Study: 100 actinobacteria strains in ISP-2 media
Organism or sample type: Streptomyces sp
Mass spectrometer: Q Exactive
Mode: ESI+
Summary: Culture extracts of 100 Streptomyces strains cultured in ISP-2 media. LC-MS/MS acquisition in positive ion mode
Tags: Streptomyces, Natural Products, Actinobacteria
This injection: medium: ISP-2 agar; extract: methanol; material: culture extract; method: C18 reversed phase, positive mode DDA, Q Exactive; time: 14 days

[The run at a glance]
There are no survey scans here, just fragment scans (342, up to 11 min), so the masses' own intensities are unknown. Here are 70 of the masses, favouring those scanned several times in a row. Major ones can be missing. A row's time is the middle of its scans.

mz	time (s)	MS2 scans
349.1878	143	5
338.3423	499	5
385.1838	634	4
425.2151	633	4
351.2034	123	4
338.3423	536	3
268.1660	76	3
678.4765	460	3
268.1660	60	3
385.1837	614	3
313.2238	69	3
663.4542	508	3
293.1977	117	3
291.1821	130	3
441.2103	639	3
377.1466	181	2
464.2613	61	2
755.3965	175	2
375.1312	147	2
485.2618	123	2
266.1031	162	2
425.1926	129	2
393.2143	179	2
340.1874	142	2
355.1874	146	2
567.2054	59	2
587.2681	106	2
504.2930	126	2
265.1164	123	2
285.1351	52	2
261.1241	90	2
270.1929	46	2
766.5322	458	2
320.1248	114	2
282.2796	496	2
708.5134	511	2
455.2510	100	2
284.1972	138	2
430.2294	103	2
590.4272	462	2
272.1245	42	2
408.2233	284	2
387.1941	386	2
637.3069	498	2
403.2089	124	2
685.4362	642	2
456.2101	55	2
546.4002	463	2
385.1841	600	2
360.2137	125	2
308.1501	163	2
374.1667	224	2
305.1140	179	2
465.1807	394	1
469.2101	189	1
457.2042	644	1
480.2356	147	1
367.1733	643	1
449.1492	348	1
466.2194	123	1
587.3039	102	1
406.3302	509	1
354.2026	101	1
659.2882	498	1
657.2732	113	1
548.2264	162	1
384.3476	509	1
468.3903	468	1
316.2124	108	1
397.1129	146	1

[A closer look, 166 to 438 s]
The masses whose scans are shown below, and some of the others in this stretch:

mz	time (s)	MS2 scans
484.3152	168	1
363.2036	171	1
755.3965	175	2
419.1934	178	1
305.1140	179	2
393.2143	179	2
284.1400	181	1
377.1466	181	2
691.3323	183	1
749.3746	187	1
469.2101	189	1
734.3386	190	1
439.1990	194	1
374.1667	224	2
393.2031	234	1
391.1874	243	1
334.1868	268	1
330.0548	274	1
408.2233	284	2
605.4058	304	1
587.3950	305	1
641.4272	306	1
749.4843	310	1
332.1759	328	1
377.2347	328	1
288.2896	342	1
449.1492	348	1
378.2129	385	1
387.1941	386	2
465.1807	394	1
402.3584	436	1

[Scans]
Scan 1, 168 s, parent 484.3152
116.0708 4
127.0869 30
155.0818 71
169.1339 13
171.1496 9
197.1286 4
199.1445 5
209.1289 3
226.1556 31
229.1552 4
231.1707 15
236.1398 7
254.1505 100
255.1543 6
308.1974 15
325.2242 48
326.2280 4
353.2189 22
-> Likely formula C23H41N5O6 ([M+H]+, ion C23H42N5O6+). Estimated probability 0.93. Class: Polypeptides.
Structure candidates for C23H41N5O6 [M+H]+, most likely first:
- CCC(C)C(NC(=O)C(NC(=O)C(NC(=O)C1CCCN1C(=O)CN)C(C)C)C(C)C)C(=O)O (in silico) 7%
- CC(C)CC(NC(=O)C(NC(=O)C(NC(=O)C1CCCN1C(=O)CN)C(C)C)C(C)C)C(=O)O (in silico) 5%
- not listed 88%
Assigned peaks:
- 127.0869 C6H11N2O+
- 155.0818 C7H11N2O2+
- 169.1339 C9H17N2O+
- 171.1496 C9H19N2O+
- 197.1286 C10H17N2O2+
- 199.1445 C10H19N2O2+
- 226.1556 C11H20N3O2+
- 229.1552 C11H21N2O3+
- 231.1707 C11H23N2O3+
- 236.1398 C12H18N3O2+
- 254.1505 C12H20N3O3+
- 308.1974 C16H26N3O3+
- 325.2242 C16H29N4O3+
- 353.2189 C17H29N4O4+

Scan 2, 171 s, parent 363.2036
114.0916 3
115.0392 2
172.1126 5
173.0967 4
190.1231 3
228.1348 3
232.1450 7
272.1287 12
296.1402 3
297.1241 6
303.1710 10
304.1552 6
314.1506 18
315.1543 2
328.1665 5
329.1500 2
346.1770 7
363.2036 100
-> Neutral losses: NH3 to 346.1770, H2O + NH3 to 328.1665. Fragments with one fitting formula: 172.1126 C12H14N+, 115.0392 C5H7O3+, 114.0916 C6H12NO+. Formula candidates: C18H27N4O4+, score 0.50.

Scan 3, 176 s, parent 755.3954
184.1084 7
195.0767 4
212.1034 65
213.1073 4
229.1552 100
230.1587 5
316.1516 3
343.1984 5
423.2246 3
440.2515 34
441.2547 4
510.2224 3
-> Likely formula C33H54N8O12 ([M+H]+, ion C33H55N8O12+). Estimated probability 0.94.
Assigned peaks:
- 184.1084 C8H14N3O2+
- 195.0767 C9H11N2O3+
- 212.1034 C9H14N3O3+
- 229.1552 C11H21N2O3+

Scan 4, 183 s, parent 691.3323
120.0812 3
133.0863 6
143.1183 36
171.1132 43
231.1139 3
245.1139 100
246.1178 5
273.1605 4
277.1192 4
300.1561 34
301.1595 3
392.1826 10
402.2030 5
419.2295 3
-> Fragments with one fitting formula: 143.1183 C7H15N2O+, 133.0863 C6H13O3+.

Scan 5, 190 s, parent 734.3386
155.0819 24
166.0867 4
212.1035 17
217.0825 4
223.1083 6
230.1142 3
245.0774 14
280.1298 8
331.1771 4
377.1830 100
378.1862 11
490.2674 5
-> Tentative composition C38H48N5O10+. Another ion of the same compound would help confirm this. Estimated probability 0.59.
Assigned peaks:
- 155.0819 C7H11N2O2+
- 166.0867 C9H12NO2+
- 212.1035 C9H14N3O3+
- 223.1083 C11H15N2O3+
- 245.0774 C9H13N2O6+
- 280.1298 C13H18N3O4+
- 377.1830 C18H25N4O5+

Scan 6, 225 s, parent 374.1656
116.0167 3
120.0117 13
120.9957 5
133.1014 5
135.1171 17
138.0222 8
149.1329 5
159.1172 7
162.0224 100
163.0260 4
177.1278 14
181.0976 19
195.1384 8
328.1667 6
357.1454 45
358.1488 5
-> Fragments with one fitting formula: 159.1172 C12H15+, 135.1171 C10H15+.

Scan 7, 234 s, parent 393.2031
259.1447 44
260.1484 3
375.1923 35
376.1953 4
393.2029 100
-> Likely formula C20H28N2O6 ([M+H]+, ion C20H29N2O6+). Estimated probability 0.97.
Structure candidates for C20H28N2O6 [M+H]+, most likely first:
- Hunanamycin A, Cc1cc2c3c(c1C)C(C)(C)CCn3c(=O)c(=O)n2CC(O)C(O)C(O)CO 49%
- Cc1cc2nc(OCC(O)C(O)C(O)CO)c(=O)n3c2c(c1C)C(C)(C)CC3 17%
- not listed 34%
Assigned peaks:
- 259.1447 C15H19N2O2+
- 375.1923 C20H27N2O5+ (loss of H2O)
- 393.2029 C20H29N2O6+ (precursor)

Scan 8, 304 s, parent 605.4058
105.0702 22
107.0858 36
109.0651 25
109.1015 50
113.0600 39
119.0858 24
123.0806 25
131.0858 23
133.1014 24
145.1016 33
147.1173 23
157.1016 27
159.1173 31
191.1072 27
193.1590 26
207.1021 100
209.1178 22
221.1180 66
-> Tentative composition C35H57O8+. Estimated probability 0.75.
Assigned peaks:
- 105.0702 C8H9+
- 107.0858 C8H11+
- 109.0651 C7H9O+
- 109.1015 C8H13+
- 113.0600 C6H9O2+
- 119.0858 C9H11+
- 123.0806 C8H11O+
- 131.0858 C10H11+
- 133.1014 C10H13+
- 145.1016 C11H13+
- 147.1173 C11H15+
- 157.1016 C12H13+
- 159.1173 C12H15+
- 191.1072 C12H15O2+
- 193.1590 C13H21O+
- 207.1021 C12H15O3+
- 209.1178 C12H17O3+
- 221.1180 C13H17O3+

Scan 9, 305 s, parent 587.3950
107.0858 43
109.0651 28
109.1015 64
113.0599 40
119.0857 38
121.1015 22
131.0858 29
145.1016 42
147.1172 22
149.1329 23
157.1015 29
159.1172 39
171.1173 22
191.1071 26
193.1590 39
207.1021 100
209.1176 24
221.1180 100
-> Composition C35H55O7+; not identified further. Estimated probability 0.91.
Assigned peaks:
- 107.0858 C8H11+
- 109.0651 C7H9O+
- 109.1015 C8H13+
- 113.0599 C6H9O2+
- 119.0857 C9H11+
- 121.1015 C9H13+
- 131.0858 C10H11+
- 145.1016 C11H13+
- 147.1172 C11H15+
- 149.1329 C11H17+
- 157.1015 C12H13+
- 159.1172 C12H15+
- 171.1173 C13H15+
- 191.1071 C12H15O2+
- 193.1590 C13H21O+
- 207.1021 C12H15O3+
- 209.1176 C12H17O3+
- 221.1180 C13H17O3+

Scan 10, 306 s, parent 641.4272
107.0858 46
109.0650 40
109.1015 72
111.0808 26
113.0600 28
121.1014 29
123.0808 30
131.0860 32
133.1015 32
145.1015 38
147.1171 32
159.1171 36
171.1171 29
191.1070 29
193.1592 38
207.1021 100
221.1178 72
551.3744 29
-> Fragments with one fitting formula: 171.1171 C13H15+, 159.1171 C12H15+, 147.1171 C11H15+, 145.1015 C11H13+, 133.1015 C10H13+, 131.0860 C10H11+, 123.0808 C8H11O+, 121.1014 C9H13+, 113.0600 C6H9O2+, 111.0808 C7H11O+, 109.1015 C8H13+, 109.0650 C7H9O+, 107.0858 C8H11+. Formula candidates: C35H61O10+, score 0.48.

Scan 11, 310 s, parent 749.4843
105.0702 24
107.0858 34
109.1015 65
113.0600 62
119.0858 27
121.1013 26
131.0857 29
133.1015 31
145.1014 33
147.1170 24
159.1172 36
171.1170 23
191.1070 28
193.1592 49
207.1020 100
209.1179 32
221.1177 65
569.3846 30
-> Formula candidates: C42H69O11+, score 0.67. Top candidate: [M+H]+ of C42H68O11. Assuming C42H69O11+: assigned ions: 569.3846 C35H53O6+, 221.1177 C13H17O3+, 209.1179 C12H17O3+, 207.1020 C12H15O3+, 193.1592 C13H21O+, 191.1070 C12H15O2+, 171.1170 C13H15+, 159.1172 C12H15+, 147.1170 C11H15+, 145.1014 C11H13+, 133.1015 C10H13+, 131.0857 C10H11+, 121.1013 C9H13+, 119.0858 C9H11+, 113.0600 C6H9O2+, 109.1015 C8H13+, 107.0858 C8H11+, 105.0702 C8H9+.

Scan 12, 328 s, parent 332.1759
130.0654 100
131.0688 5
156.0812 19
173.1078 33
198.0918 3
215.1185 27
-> Likely formula C21H21N3O ([M+H]+, ion C21H22N3O+). Estimated probability 0.98. Class: Indoles and derivatives.
Structure candidates for C21H21N3O [M+H]+, most likely first:
- CC(=O)NCCc1c(Cc2c[nH]c3ccccc23)[nH]c2ccccc12 (in silico) 17%
- not listed 83%
Assigned peaks:
- 130.0654 C9H8N+
- 156.0812 C11H10N+
- 173.1078 C11H13N2+
- 215.1185 C13H15N2O+

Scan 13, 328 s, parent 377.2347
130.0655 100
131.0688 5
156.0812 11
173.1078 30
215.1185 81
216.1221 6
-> Tentative composition C23H29N4O+. Estimated probability 0.61.
Assigned peaks:
- 130.0655 C9H8N+
- 156.0812 C11H10N+
- 173.1078 C11H13N2+
- 215.1185 C13H15N2O+

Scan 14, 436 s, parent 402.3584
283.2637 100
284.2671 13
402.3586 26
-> Composition C23H48NO4+; not identified further. Estimated probability 0.93.
Assigned peaks:
- 283.2637 C18H35O2+
- 402.3586 C23H48NO4+ (precursor)

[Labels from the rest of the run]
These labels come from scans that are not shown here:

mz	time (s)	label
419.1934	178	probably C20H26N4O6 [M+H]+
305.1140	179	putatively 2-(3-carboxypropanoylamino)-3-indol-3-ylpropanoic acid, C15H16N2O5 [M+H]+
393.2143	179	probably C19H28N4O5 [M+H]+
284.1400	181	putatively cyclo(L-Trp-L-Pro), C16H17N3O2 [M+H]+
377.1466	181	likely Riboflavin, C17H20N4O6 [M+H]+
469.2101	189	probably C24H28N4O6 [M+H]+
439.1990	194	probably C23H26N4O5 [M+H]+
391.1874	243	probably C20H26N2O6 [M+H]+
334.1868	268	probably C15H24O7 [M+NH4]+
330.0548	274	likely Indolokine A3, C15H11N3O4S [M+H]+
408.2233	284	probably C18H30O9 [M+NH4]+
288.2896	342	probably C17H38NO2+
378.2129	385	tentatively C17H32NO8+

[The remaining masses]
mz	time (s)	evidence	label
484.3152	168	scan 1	probably C23H41N5O6 [M+H]+
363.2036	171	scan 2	unassigned
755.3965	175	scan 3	probably C33H54N8O12 [M+H]+
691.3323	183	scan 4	unassigned
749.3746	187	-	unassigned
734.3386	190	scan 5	tentatively C38H48N5O10+
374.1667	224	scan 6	unassigned
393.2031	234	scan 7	probably C20H28N2O6 [M+H]+
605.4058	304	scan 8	tentatively C35H57O8+
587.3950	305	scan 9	C35H55O7+
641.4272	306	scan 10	unassigned
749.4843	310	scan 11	unassigned
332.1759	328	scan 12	probably C21H21N3O [M+H]+
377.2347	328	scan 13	tentatively C23H29N4O+
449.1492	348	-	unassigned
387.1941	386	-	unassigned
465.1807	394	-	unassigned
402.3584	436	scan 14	C23H48NO4+